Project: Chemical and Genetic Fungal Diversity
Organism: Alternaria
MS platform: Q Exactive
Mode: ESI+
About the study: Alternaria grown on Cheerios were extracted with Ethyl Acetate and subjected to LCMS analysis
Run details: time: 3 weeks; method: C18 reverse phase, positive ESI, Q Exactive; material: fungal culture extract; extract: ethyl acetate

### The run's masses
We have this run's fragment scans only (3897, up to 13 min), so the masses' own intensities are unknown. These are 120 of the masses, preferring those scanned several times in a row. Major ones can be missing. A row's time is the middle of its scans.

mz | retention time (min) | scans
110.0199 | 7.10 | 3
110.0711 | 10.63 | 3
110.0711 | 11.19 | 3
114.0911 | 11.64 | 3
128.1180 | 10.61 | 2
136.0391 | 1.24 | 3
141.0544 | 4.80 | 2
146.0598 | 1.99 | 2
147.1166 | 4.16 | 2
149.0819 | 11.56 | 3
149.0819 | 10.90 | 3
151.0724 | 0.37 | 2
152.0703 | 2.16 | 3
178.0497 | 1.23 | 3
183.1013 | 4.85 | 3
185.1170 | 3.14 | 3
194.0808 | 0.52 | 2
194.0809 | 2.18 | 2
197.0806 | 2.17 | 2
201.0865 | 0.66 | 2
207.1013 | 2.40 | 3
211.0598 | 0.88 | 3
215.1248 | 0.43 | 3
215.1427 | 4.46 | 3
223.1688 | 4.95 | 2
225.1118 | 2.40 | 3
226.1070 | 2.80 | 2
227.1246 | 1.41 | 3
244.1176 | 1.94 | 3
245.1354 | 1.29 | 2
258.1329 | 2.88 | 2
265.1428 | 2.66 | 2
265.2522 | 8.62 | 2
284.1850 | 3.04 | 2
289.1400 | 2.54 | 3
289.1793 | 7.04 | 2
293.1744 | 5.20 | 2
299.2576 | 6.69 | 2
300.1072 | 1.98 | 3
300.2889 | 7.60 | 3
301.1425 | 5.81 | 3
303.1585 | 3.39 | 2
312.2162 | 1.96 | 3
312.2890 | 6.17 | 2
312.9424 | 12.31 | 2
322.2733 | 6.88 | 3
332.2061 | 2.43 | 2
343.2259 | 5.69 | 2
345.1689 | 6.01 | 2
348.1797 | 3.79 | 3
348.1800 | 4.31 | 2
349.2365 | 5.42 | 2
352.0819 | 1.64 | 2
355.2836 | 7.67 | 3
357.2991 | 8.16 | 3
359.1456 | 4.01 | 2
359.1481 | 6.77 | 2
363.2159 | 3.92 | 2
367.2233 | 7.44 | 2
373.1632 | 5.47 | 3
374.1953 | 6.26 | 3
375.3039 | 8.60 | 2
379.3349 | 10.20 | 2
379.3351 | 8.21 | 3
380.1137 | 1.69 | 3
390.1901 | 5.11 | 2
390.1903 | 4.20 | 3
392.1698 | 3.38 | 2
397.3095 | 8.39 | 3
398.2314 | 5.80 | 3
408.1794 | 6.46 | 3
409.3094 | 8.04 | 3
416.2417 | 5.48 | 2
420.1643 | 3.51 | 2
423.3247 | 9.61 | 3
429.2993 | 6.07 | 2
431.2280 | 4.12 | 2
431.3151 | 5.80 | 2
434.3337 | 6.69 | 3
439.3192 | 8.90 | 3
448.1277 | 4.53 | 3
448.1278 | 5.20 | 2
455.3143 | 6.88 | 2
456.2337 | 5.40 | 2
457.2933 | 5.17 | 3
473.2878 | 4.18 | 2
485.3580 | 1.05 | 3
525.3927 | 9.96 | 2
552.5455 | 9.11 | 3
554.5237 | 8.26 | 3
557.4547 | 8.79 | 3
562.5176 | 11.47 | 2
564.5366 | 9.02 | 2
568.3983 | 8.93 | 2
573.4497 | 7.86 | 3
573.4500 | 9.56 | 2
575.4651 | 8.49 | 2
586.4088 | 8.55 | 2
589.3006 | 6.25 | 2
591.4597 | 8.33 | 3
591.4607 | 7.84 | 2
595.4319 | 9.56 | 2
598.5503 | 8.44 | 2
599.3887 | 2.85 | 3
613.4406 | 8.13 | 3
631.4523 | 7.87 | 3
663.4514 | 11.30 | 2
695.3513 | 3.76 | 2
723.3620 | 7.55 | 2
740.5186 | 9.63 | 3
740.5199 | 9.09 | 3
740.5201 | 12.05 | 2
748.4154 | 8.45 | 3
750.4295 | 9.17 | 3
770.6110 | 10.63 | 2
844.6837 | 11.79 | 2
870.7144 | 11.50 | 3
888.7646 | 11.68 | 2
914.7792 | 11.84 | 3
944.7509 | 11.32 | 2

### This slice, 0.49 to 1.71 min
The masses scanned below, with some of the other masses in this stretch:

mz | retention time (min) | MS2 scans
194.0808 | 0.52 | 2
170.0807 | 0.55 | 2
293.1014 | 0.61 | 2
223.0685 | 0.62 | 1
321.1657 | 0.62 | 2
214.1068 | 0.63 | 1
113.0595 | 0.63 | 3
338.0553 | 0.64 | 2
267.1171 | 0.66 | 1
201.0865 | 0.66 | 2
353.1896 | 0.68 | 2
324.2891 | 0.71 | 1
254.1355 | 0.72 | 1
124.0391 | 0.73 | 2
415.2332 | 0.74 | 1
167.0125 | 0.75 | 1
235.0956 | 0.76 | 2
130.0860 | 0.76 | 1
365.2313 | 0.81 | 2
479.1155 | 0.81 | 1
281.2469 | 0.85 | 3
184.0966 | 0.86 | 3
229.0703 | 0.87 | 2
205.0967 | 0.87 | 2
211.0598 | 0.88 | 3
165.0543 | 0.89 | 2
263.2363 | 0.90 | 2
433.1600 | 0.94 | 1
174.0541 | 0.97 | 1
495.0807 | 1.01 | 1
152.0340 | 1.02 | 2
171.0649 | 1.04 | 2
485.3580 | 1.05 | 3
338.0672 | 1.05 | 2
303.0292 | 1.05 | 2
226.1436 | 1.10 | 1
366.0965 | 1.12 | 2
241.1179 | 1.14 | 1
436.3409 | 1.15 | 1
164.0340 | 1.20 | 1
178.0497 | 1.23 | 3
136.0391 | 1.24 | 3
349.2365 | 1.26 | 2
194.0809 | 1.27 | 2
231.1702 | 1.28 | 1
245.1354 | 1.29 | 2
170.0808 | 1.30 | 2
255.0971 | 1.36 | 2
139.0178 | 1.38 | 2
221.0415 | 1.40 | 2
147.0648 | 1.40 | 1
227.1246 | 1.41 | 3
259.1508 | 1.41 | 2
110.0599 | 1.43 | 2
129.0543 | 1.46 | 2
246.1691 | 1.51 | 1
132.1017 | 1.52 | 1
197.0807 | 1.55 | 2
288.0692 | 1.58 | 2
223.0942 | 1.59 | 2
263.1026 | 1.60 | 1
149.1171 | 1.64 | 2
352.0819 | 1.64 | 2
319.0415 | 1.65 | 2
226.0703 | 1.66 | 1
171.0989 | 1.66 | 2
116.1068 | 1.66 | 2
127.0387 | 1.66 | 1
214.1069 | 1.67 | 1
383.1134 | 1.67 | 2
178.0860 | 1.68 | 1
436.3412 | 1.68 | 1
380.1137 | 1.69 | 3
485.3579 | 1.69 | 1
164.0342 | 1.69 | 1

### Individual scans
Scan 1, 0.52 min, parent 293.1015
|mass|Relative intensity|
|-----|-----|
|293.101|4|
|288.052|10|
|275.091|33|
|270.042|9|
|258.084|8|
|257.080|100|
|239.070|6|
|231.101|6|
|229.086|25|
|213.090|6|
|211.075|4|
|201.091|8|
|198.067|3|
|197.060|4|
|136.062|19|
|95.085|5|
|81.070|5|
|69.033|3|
Formula C15H16O6, ion [M+H]+. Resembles Altenuene (O1C(=O)c2c(O)cc(OC)cc2C2=CC(O)C(O)CC12C) but not peak for peak; possibly an isomer. Class: Benzopyrans.
Peaks: 69.033 = C4H5O+ | 197.060 = C13H9O2+ | 201.091 = C13H13O2+ loss of C2H4O4 | 211.075 = C14H11O2+ | 213.090 = C14H13O2+ loss of CH4O4 | 229.086 = C14H13O3+ loss of CH2O2 + H2O | 231.101 = C14H15O3+ loss of CH2O3 | 239.070 = C15H11O3+ loss of 3 H2O | 257.080 = C15H13O4+ loss of 2 H2O | 275.091 = C15H15O5+ loss of H2O | 293.101 = C15H17O6+ (precursor)

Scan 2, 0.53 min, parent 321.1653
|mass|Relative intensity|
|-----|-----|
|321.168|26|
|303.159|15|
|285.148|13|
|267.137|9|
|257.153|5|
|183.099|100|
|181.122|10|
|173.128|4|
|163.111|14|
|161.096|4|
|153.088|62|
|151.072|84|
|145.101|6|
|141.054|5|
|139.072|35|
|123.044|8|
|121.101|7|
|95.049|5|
Best ion formula, uncertain: C13H25N2O7+. This spectrum alone may not be enough to confirm it.

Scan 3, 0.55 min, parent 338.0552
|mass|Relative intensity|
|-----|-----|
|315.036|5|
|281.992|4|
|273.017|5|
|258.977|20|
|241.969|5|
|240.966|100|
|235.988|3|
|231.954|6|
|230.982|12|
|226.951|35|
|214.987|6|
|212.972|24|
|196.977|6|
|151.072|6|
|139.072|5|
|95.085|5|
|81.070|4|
Reads as inorganic or metal-containing ion.

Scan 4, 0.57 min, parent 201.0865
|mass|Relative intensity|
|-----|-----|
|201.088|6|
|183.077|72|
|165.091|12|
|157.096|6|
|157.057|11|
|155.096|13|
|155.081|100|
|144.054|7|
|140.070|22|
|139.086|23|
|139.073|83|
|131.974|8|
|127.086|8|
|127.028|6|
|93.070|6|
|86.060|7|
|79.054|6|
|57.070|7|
Ion C8H13N2O4+, likely [M+H]+ of C8H12N2O4; structure open.
Peaks: 57.070 = C4H9+ loss of C4H4N2O4 | 79.054 = C6H7+ loss of C2H6N2O4 | 86.060 = C4H8NO+ loss of C4H5NO3 | 93.070 = C7H9+ loss of CH4N2O4 | 127.086 = C6H11N2O+ loss of C2H2O3 | 139.086 = C7H11N2O+ loss of CH2O3 | 140.070 = C7H10NO2+ loss of CH3NO2 | 155.081 = C7H11N2O2+ loss of CH2O2 | 157.096 = C7H13N2O2+ loss of CO2 | 183.077 = C8H11N2O3+ loss of H2O | 201.088 = C8H13N2O4+ (precursor)

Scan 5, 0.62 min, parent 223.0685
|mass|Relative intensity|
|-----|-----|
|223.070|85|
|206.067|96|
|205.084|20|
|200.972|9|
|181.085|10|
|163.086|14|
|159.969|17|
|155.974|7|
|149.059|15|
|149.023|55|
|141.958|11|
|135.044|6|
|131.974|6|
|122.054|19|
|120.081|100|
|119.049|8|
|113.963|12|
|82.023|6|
Elutes with scan 4, and together they fit one molecule, C8H12N2O4, as [M+H]+ there and [M+Na]+ here. The ion is then C8H12N2NaO4+.
Peaks: 119.049 = C8H7O+ | 120.081 = C8H10N+ loss of H2NNaO4 | 135.044 = C8H7O2+ | 149.023 = C8H5O3+ | 206.067 = C8H11N2NaO3+• | 223.070 = C8H12N2NaO4+ (precursor)

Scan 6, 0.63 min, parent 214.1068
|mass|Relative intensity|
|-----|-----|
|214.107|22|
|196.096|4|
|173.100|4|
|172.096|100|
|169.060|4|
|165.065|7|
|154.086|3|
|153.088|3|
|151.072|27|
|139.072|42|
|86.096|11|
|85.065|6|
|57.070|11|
Ion C10H16NO4+, likely [M+H]+ of C10H15NO4; structure open.
Peaks: 57.070 = C4H9+ loss of C6H7NO4 | 85.065 = C5H9O+ loss of C5H7NO3 | 86.096 = C5H12N+ loss of C5H4O4 | 172.096 = C8H14NO3+ loss of C2H2O | 214.107 = C10H16NO4+ (precursor)

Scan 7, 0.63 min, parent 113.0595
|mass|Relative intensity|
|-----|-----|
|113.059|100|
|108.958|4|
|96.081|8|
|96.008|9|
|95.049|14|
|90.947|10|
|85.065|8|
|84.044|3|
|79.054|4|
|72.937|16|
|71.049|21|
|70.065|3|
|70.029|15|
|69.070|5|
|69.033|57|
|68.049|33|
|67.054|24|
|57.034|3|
Ion formula C6H9O2+; adduct and structure open. May be an in-source fragment.
Peaks: 57.034 = C3H5O+ loss of C3H4O | 67.054 = C5H7+ loss of CH2O2 | 69.033 = C4H5O+ loss of C2H4O | 69.070 = C5H9+ loss of CO2 | 71.049 = C4H7O+ loss of C2H2O | 85.065 = C5H9O+ loss of CO | 95.049 = C6H7O+ loss of H2O | 113.059 = C6H9O2+ (precursor)

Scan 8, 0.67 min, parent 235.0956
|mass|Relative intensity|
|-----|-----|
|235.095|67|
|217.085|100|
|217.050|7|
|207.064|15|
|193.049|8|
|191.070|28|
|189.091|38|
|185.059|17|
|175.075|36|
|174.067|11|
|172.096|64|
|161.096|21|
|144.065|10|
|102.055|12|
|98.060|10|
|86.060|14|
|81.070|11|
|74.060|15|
Ion C13H15O4+, likely [M+H]+ of C13H14O4; structure open.
Peaks: 81.070 = C6H9+ loss of C7H6O4 | 161.096 = C11H13O+ loss of C2H2O3 | 174.067 = C11H10O2+• | 175.075 = C11H11O2+ loss of C2H4O2 | 185.059 = C12H9O2+ | 189.091 = C12H13O2+ loss of CH2O2 | 191.070 = C11H11O3+ loss of C2H4O | 193.049 = C10H9O4+ loss of C3H6 | 207.064 = C11H11O4+ loss of C2H4 | 217.085 = C13H13O3+ loss of H2O | 235.095 = C13H15O4+ (precursor)

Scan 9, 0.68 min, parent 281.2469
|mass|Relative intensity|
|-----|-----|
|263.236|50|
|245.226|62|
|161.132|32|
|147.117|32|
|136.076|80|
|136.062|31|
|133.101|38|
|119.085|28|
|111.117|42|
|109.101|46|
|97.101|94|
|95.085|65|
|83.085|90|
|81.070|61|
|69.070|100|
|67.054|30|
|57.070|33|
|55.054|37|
Ion formula C18H33O2+; adduct and structure open.
Peaks: 55.054 = C4H7+ | 57.070 = C4H9+ | 67.054 = C5H7+ | 69.070 = C5H9+ | 81.070 = C6H9+ | 83.085 = C6H11+ loss of C12H22O2 | 95.085 = C7H11+ loss of C11H22O2 | 97.101 = C7H13+ loss of C11H20O2 | 109.101 = C8H13+ loss of C10H20O2 | 111.117 = C8H15+ loss of C10H18O2 | 119.085 = C9H11+ | 245.226 = C18H29+ loss of 2 H2O | 263.236 = C18H31O+ loss of H2O

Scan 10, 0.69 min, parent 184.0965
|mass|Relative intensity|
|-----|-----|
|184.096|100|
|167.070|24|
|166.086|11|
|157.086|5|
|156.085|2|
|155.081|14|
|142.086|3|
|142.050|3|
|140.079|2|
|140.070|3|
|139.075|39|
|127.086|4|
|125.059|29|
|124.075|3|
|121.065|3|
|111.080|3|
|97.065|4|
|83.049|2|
Ion C9H14NO3+, likely [M+H]+ of C9H13NO3; structure open.
Structure candidates for C9H13NO3 [M+H]+, most likely first: 0.15 3-Aipta, CC(=O)C1=C(O)C(C(C)C)NC1=O | 0.85 something else
Peaks: 83.049 = C5H7O+ loss of C4H7NO2 | 97.065 = C6H9O+ loss of C3H5NO2 | 111.080 = C7H11O+ loss of C2H3NO2 | 121.065 = C8H9O+ loss of CH5NO2 | 124.075 = C7H10NO+ loss of C2H4O2 | 125.059 = C7H9O2+ loss of C2H5NO | 139.075 = C8H11O2+ loss of CH3NO | 140.070 = C7H10NO2+ loss of C2H4O | 142.050 = C6H8NO3+ loss of C3H6 | 142.086 = C7H12NO2+ loss of C2H2O | 157.086 = C8H13O3+ loss of HCN | 166.086 = C9H12NO2+ loss of H2O | 167.070 = C9H11O3+ loss of NH3 | 184.096 = C9H14NO3+ (precursor)

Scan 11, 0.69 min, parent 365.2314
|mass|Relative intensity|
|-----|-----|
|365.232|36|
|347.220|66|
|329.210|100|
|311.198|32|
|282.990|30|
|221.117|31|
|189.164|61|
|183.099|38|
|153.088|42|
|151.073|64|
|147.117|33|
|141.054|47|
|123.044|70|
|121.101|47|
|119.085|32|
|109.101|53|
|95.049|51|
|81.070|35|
Ion formula C21H33O5+; adduct and structure open.
Peaks: 81.070 = C6H9+ | 95.049 = C6H7O+ | 109.101 = C8H13+ | 119.085 = C9H11+ | 123.044 = C7H7O2+ | 141.054 = C7H9O3+ | 189.164 = C14H21+ loss of C7H12O5 | 221.117 = C13H17O3+ loss of C8H16O2 | 329.210 = C21H29O3+ loss of 2 H2O | 347.220 = C21H31O4+ loss of H2O | 365.232 = C21H33O5+ (precursor)

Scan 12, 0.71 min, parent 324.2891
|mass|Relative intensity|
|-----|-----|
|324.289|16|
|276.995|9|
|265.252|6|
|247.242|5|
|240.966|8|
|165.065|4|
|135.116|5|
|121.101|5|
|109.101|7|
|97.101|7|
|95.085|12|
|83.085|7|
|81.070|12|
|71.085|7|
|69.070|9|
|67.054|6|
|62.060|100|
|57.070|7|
NAE 18:2, C20H37NO2, [M+H]+; N-acylethanolamine by its class-specific fragments.
Peaks: 57.070 = C4H9+ | 62.060 = C2H8NO+ | 67.054 = C5H7+ | 69.070 = C5H9+ | 71.085 = C5H11+ | 81.070 = C6H9+ | 83.085 = C6H11+ | 95.085 = C7H11+ | 97.101 = C7H13+ | 109.101 = C8H13+ | 135.116 = C10H15+ loss of C10H23NO2 | 247.242 = C18H31+ loss of C2H7NO2 | 265.252 = C18H33O+ loss of C2H5NO | 324.289 = C20H38NO2+ (precursor)

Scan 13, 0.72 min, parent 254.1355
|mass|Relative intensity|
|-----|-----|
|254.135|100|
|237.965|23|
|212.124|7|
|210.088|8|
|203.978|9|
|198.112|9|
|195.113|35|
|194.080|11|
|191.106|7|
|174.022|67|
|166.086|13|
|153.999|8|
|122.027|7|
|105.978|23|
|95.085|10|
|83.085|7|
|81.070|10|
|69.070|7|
Ion formula C11H21NNaO4+; adduct and structure open. This ion alone may not settle the call. Much of the strong signal is not assigned to this ion.

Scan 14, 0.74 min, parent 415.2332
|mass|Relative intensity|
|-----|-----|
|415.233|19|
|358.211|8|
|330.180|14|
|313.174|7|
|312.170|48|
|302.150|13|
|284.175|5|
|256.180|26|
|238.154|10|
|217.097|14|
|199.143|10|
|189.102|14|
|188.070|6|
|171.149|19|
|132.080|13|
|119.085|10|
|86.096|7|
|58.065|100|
[M+H]+ of Tentoxin (C22H30N4O4); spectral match. CC(C)CC1NC(=O)C(C)N(C)C(=O)CNC(=O)C(=Cc2ccccc2)N(C)C1=O Regioisomers cannot be ruled out by MS2. Class: Carboxylic acids and derivatives.
Peaks: 58.065 = C3H8N+ | 86.096 = C5H12N+ | 132.080 = C9H10N+ | 171.149 = C9H19N2O+ | 188.070 = C11H10NO2+ | 189.102 = C11H13N2O+ | 199.143 = C10H19N2O2+ | 217.097 = C12H13N2O2+ loss of C10H18N2O2 | 238.154 = C12H20N3O2+ loss of C10H11NO2 | 256.180 = C16H22N3+ loss of C6H9NO4 | 284.175 = C17H22N3O+ loss of C5H9NO3 | 302.150 = C16H20N3O3+ loss of C6H11NO | 312.170 = C18H22N3O2+ loss of C4H9NO2 | 330.180 = C18H24N3O3+ loss of C4H7NO | 358.211 = C20H28N3O3+ loss of C2H3NO | 415.233 = C22H31N4O4+ (precursor)

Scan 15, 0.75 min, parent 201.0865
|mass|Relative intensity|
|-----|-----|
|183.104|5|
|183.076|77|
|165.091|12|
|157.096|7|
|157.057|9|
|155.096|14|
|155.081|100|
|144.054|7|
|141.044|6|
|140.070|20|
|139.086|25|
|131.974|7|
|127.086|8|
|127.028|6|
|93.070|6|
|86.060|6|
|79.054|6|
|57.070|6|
Best ion formula, uncertain: C8H13N2O4+.
Peaks: 57.070 = C4H9+ loss of C4H4N2O4 | 79.054 = C6H7+ loss of C2H6N2O4 | 86.060 = C4H8NO+ loss of C4H5NO3 | 93.070 = C7H9+ loss of CH4N2O4 | 127.086 = C6H11N2O+ loss of C2H2O3 | 139.086 = C7H11N2O+ loss of CH2O3 | 140.070 = C7H10NO2+ loss of CH3NO2 | 155.081 = C7H11N2O2+ loss of CH2O2 | 157.096 = C7H13N2O2+ loss of CO2 | 183.076 = C8H11N2O3+ loss of H2O

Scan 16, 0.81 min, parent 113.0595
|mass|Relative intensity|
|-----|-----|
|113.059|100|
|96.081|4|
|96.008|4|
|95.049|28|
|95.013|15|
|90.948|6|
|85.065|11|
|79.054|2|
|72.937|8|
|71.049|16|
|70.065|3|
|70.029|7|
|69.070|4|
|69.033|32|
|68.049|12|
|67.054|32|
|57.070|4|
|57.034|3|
Ion formula C6H9O2+; adduct and structure open.
Structure candidates for C6H10O3 [M+H-H2O]+, most likely first: 0.14 (Hydroxyethyl)methacrylate, C=C(C)C(=O)OCCO | 0.86 something else
Peaks: 57.034 = C3H5O+ loss of C3H4O | 57.070 = C4H9+ loss of C2O2 | 67.054 = C5H7+ loss of CH2O2 | 69.033 = C4H5O+ loss of C2H4O | 69.070 = C5H9+ loss of CO2 | 71.049 = C4H7O+ loss of C2H2O | 85.065 = C5H9O+ loss of CO | 95.049 = C6H7O+ loss of H2O | 113.059 = C6H9O2+ (precursor)

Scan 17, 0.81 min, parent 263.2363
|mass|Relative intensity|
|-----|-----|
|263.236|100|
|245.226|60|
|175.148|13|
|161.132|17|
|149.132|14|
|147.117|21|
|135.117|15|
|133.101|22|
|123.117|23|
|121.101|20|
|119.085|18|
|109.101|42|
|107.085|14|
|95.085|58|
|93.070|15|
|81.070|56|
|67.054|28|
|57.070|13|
Ion formula C18H31O+; adduct and structure open. Likely class: Fatty Acyls.
Peaks: 57.070 = C4H9+ | 67.054 = C5H7+ loss of C13H24O | 81.070 = C6H9+ loss of C12H22O | 93.070 = C7H9+ loss of C11H22O | 95.085 = C7H11+ loss of C11H20O | 107.085 = C8H11+ loss of C10H20O | 109.101 = C8H13+ loss of C10H18O | 119.085 = C9H11+ loss of C9H20O | 123.117 = C9H15+ loss of C9H16O | 135.117 = C10H15+ loss of C8H16O | 149.132 = C11H17+ loss of C7H14O | 161.132 = C12H17+ loss of C6H14O | 175.148 = C13H19+ loss of C5H12O | 245.226 = C18H29+ loss of H2O | 263.236 = C18H31O+ (precursor)

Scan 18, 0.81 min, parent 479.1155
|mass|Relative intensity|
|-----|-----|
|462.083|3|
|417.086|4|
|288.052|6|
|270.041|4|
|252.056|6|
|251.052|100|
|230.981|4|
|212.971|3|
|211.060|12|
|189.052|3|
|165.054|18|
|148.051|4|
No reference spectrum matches. No confident formula.

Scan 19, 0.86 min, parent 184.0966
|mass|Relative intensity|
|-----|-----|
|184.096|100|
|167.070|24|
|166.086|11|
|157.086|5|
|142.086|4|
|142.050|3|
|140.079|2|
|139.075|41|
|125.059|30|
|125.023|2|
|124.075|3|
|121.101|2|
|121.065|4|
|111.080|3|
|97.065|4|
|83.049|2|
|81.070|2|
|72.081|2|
Ion C9H14NO3+, likely [M+H]+ of C9H13NO3; structure open.
Structure candidates for C9H13NO3 [M+H]+, most likely first: 0.15 3-Aipta, CC(=O)C1=C(O)C(C(C)C)NC1=O | 0.85 something else
Peaks: 72.081 = C4H10N+ loss of C5H4O3 | 81.070 = C6H9+ loss of C3H5NO3 | 83.049 = C5H7O+ loss of C4H7NO2 | 97.065 = C6H9O+ loss of C3H5NO2 | 111.080 = C7H11O+ loss of C2H3NO2 | 121.065 = C8H9O+ loss of CH5NO2 | 124.075 = C7H10NO+ loss of C2H4O2 | 125.023 = C6H5O3+ loss of C3H9N | 125.059 = C7H9O2+ loss of C2H5NO | 139.075 = C8H11O2+ loss of CH3NO | 142.050 = C6H8NO3+ loss of C3H6 | 142.086 = C7H12NO2+ loss of C2H2O | 157.086 = C8H13O3+ loss of HCN | 166.086 = C9H12NO2+ loss of H2O | 167.070 = C9H11O3+ loss of NH3 | 184.096 = C9H14NO3+ (precursor)

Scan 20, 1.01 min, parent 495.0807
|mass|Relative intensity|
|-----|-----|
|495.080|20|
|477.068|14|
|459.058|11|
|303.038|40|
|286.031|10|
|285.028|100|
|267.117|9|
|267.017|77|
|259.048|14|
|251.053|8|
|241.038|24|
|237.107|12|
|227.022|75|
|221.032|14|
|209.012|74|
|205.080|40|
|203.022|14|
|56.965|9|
The ion is best explained as C18H14F3N8O4S+.
Peaks: 459.058 = C18H10F3N8O2S+ loss of 2 H2O | 477.068 = C18H12F3N8O3S+ loss of H2O | 495.080 = C18H14F3N8O4S+ (precursor)

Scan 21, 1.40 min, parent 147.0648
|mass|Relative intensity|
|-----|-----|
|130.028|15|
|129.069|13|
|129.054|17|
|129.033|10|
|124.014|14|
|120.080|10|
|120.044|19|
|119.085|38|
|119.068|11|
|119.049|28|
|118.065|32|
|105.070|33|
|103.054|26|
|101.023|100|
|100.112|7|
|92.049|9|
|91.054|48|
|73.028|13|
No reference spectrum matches. No confident formula. Precursor loses H2O to 129.054, C2H6O to 101.023. By mass alone: 129.054 C6H9O3+, 101.023 C4H5O3+, 92.049 C6H6N+, 73.028 C3H5O2+.

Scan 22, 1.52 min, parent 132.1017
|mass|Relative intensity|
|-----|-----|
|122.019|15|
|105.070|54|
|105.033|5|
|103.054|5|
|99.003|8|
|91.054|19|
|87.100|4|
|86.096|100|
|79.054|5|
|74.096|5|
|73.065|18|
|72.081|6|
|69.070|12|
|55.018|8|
Ion C6H14NO2+, likely [M+H]+ of C6H13NO2; structure open. Likely class: Carboxylic acids and derivatives.
Structure candidates for C6H13NO2 [M+H]+, most likely first: 0.15 Leucine, CC(C)CC(N)C(=O)O | 0.04 Isoleucine, CCC(C)C(N)C(=O)O | 0.04 Norleucine, CCCCC(N)C(=O)O | 0.77 something else
Peaks: 55.018 = C3H3O+ | 69.070 = C5H9+ loss of CH5NO2 | 72.081 = C4H10N+ loss of C2H4O2 | 73.065 = C4H9O+ loss of C2H5NO | 74.096 = C4H12N+ loss of C2H2O2 | 79.054 = C6H7+ loss of 2 H2O + NH3 | 86.096 = C5H12N+ loss of CH2O2

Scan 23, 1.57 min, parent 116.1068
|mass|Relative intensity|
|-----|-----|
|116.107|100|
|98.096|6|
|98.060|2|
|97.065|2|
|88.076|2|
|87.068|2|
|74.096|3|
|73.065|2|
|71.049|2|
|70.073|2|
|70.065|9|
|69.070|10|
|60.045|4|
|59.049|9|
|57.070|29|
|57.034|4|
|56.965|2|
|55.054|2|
Ion formula C6H14NO+; adduct and structure open.
Peaks: 55.054 = C4H7+ loss of C2H7NO | 57.034 = C3H5O+ loss of C3H9N | 57.070 = C4H9+ loss of C2H5NO | 59.049 = C3H7O+ loss of C3H7N | 60.045 = C2H6NO+ loss of C4H8 | 69.070 = C5H9+ loss of CH5NO | 70.065 = C4H8N+ loss of C2H6O | 71.049 = C4H7O+ loss of C2H7N | 73.065 = C4H9O+ loss of C2H5N | 74.096 = C4H12N+ loss of C2H2O | 88.076 = C4H10NO+ loss of C2H4 | 98.096 = C6H12N+ loss of H2O | 116.107 = C6H14NO+ (precursor)

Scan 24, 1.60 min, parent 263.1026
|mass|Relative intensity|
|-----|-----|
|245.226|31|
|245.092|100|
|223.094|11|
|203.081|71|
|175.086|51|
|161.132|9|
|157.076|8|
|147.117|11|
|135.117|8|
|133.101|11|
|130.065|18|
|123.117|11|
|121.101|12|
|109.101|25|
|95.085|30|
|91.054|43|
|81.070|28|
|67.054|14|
Ion C13H15N2O4+, likely [M+H]+ of C13H14N2O4; structure open. Likely class: Carboxylic acids and derivatives.
Structure candidates for C13H14N2O4 [M+H]+, most likely first: 0.46 O=C(O)CC1NC(=O)C(Cc2ccccc2)NC1=O | 0.54 something else
Peaks: 67.054 = C5H7+ loss of C8H8N2O4 | 81.070 = C6H9+ loss of C7H6N2O4 | 91.054 = C7H7+ loss of C6H8N2O4 | 95.085 = C7H11+ loss of C6H4N2O4 | 130.065 = C9H8N+ loss of C4H7NO4 | 135.117 = C10H15+ loss of C3N2O4 | 157.076 = C10H9N2+ loss of C3H6O4 | 175.086 = C10H11N2O+ loss of C3H4O3 | 203.081 = C11H11N2O2+ loss of C2H4O2 | 245.092 = C13H13N2O3+ loss of H2O

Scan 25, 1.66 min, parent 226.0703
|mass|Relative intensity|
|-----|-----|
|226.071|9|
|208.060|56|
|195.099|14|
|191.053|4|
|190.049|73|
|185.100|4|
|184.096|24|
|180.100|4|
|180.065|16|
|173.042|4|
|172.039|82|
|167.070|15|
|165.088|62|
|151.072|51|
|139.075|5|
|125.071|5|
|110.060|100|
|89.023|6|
Ion C10H12NO5+, likely [M+H]+ of C10H11NO5; structure open.
Structure candidates for C10H11NO5 [M+H]+, most likely first: 0.07 O=C(O)CC(O)C(=O)Nc1ccccc1O (in silico) | 0.03 O=C(CC(O)C(=O)O)Nc1ccccc1O (in silico) | 0.90 something else
Peaks: 89.023 = C3H5O3+ loss of C7H7NO2 | 110.060 = C6H8NO+ loss of C4H4O4 | 139.075 = C8H11O2+ loss of C2HNO3 | 167.070 = C9H11O3+ loss of CHNO2 | 172.039 = C10H6NO2+ loss of 3 H2O | 180.065 = C9H10NO3+ loss of CH2O2 | 190.049 = C10H8NO3+ loss of 2 H2O | 208.060 = C10H10NO4+ loss of H2O | 226.071 = C10H12NO5+ (precursor)

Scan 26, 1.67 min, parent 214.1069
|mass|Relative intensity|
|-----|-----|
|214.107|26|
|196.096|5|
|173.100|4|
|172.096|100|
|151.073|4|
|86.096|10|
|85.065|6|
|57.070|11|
Ion C10H16NO4+, likely [M+H]+ of C10H15NO4; structure open.
Peaks: 57.070 = C4H9+ loss of C6H7NO4 | 85.065 = C5H9O+ loss of C5H7NO3 | 86.096 = C5H12N+ loss of C5H4O4 | 172.096 = C8H14NO3+ loss of C2H2O | 196.096 = C10H14NO3+ loss of H2O | 214.107 = C10H16NO4+ (precursor)

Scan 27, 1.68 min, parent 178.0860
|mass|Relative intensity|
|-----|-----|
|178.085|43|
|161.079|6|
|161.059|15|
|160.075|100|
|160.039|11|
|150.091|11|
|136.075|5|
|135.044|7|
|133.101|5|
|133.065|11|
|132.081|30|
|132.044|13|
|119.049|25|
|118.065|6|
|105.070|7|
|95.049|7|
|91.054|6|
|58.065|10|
Ion formula C10H12NO2+; adduct and structure open.
Structure candidates for C10H11NO2 [M+H]+, most likely first: 0.11 5-Hydroxytryptophol, OCCc1c[nH]c2ccc(O)cc12 | 0.04 2-(1H-indol-3-yl)ethane-1,1-diol, OC(O)Cc1c[nH]c2ccccc12 | 0.85 something else
Peaks: 58.065 = C3H8N+ loss of C7H4O2 | 91.054 = C7H7+ loss of C3H5NO2 | 95.049 = C6H7O+ loss of C4H5NO | 105.070 = C8H9+ loss of C2H3NO2 | 118.065 = C8H8N+ loss of C2H4O2 | 119.049 = C8H7O+ loss of C2H5NO | 132.044 = C8H6NO+ loss of C2H6O | 132.081 = C9H10N+ loss of CH2O2 | 133.065 = C9H9O+ loss of CH3NO | 135.044 = C8H7O2+ loss of C2H5N | 136.075 = C8H10NO+ loss of C2H2O | 150.091 = C9H12NO+ loss of CO | 160.075 = C10H10NO+ loss of H2O | 161.059 = C10H9O2+ loss of NH3 | 178.085 = C10H12NO2+ (precursor)

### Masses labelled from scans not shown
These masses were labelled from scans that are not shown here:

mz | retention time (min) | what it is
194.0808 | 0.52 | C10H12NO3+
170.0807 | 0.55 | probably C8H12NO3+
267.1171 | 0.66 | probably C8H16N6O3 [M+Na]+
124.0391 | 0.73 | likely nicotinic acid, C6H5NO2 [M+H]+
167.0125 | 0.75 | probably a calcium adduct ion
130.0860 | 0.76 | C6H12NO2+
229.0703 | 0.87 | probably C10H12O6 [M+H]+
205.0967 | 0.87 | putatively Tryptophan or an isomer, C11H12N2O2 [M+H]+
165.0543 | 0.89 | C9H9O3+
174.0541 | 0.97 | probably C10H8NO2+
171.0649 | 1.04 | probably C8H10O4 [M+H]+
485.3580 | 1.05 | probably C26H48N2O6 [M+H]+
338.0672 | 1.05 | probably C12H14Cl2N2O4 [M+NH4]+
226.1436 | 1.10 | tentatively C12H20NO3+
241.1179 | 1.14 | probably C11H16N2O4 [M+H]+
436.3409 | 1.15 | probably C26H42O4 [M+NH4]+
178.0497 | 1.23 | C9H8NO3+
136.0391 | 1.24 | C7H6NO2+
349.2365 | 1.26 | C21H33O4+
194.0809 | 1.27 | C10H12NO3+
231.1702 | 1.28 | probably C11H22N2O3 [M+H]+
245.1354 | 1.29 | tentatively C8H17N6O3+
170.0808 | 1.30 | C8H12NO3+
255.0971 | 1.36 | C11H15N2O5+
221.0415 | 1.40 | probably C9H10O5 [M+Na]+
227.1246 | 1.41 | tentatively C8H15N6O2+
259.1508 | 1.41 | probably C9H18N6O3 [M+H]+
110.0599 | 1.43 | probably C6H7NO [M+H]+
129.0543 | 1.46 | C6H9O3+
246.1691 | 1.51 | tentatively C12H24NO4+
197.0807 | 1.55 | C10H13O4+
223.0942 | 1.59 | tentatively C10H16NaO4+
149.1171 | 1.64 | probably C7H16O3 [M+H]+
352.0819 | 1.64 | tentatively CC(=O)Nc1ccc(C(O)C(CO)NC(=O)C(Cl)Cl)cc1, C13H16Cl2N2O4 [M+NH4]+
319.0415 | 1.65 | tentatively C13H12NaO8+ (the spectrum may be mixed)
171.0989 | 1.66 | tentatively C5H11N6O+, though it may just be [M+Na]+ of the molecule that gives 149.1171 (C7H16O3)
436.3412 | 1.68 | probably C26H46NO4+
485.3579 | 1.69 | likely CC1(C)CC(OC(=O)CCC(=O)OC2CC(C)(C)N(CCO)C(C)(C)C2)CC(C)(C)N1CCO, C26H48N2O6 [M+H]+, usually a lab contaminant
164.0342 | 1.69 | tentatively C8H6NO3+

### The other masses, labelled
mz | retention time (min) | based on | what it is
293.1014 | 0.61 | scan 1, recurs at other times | tentatively Altenuene or an isomer, C15H16O6 [M+H]+ (perhaps background, or a peak's tail)
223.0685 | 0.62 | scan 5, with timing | probably [M+Na]+ of the molecule that gives 201.0865 (C8H12N2O4)
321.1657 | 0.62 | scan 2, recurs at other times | tentatively C13H25N2O7+ (perhaps background, or a peak's tail)
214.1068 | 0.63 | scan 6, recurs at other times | probably C10H15NO4 [M+H]+ (perhaps background, or a peak's tail)
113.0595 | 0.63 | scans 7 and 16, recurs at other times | C6H9O2+ (perhaps background, or a peak's tail)
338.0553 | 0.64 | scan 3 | probably an inorganic or metal-containing ion
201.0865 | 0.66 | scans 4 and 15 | probably C8H12N2O4 [M+H]+
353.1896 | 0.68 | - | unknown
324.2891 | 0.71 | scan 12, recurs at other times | NAE 18:2, C20H37NO2 [M+H]+ (perhaps background, or a peak's tail)
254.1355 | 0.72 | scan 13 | probably C11H21NNaO4+ (the spectrum may be mixed)
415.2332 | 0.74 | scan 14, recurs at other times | putatively Tentoxin or an isomer, C22H30N4O4 [M+H]+ (perhaps background, or a peak's tail)
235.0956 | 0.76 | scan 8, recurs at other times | probably C13H14O4 [M+H]+ (perhaps background, or a peak's tail)
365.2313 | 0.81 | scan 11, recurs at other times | C21H33O5+ (perhaps background, or a peak's tail)
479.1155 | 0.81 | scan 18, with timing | probably [2M+Na]+ of the molecule that gives 229.0703 (C10H12O6)
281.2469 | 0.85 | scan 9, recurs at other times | C18H33O2+ (perhaps background, or a peak's tail)
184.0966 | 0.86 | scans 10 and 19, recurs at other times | probably C9H13NO3 [M+H]+ (perhaps background, or a peak's tail)
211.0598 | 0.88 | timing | probably [M+H-H2O]+ of the molecule that gives 229.0703 (C10H12O6)
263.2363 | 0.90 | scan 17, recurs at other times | C18H31O+ (perhaps background, or a peak's tail)
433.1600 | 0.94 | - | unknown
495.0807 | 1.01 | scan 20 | C18H14F3N8O4S+
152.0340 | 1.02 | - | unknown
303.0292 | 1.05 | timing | probably [M+H-H2O]+ of the molecule that gives 338.0672 (C12H14Cl2N2O4)
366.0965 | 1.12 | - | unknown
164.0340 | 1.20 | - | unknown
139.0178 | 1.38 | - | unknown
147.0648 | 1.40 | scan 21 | unknown
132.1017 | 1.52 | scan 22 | probably C6H13NO2 [M+H]+
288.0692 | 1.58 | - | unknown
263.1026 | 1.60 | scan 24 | probably C13H14N2O4 [M+H]+
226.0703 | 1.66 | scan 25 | probably C10H11NO5 [M+H]+
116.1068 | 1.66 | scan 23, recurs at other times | C6H14NO+ (perhaps background, or a peak's tail)
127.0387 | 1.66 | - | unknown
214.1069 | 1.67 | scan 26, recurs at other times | probably C10H15NO4 [M+H]+ (perhaps background, or a peak's tail)
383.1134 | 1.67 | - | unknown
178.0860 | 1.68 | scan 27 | C10H12NO2+
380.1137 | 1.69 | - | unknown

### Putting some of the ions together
- At 0.66 min, 2 masses probably come from one molecule, C8H12N2O4: 201.0865 [M+H]+ and 223.0685 [M+Na]+.
- At 0.87 min, 3 masses probably come from one molecule, C10H12O6: 229.0703 [M+H]+, 211.0598 [M+H-H2O]+ and 479.1155 [2M+Na]+.
- At 1.05 min, 2 masses probably come from one molecule, C12H14Cl2N2O4: 338.0672 [M+NH4]+ and 303.0292 [M+H-H2O]+.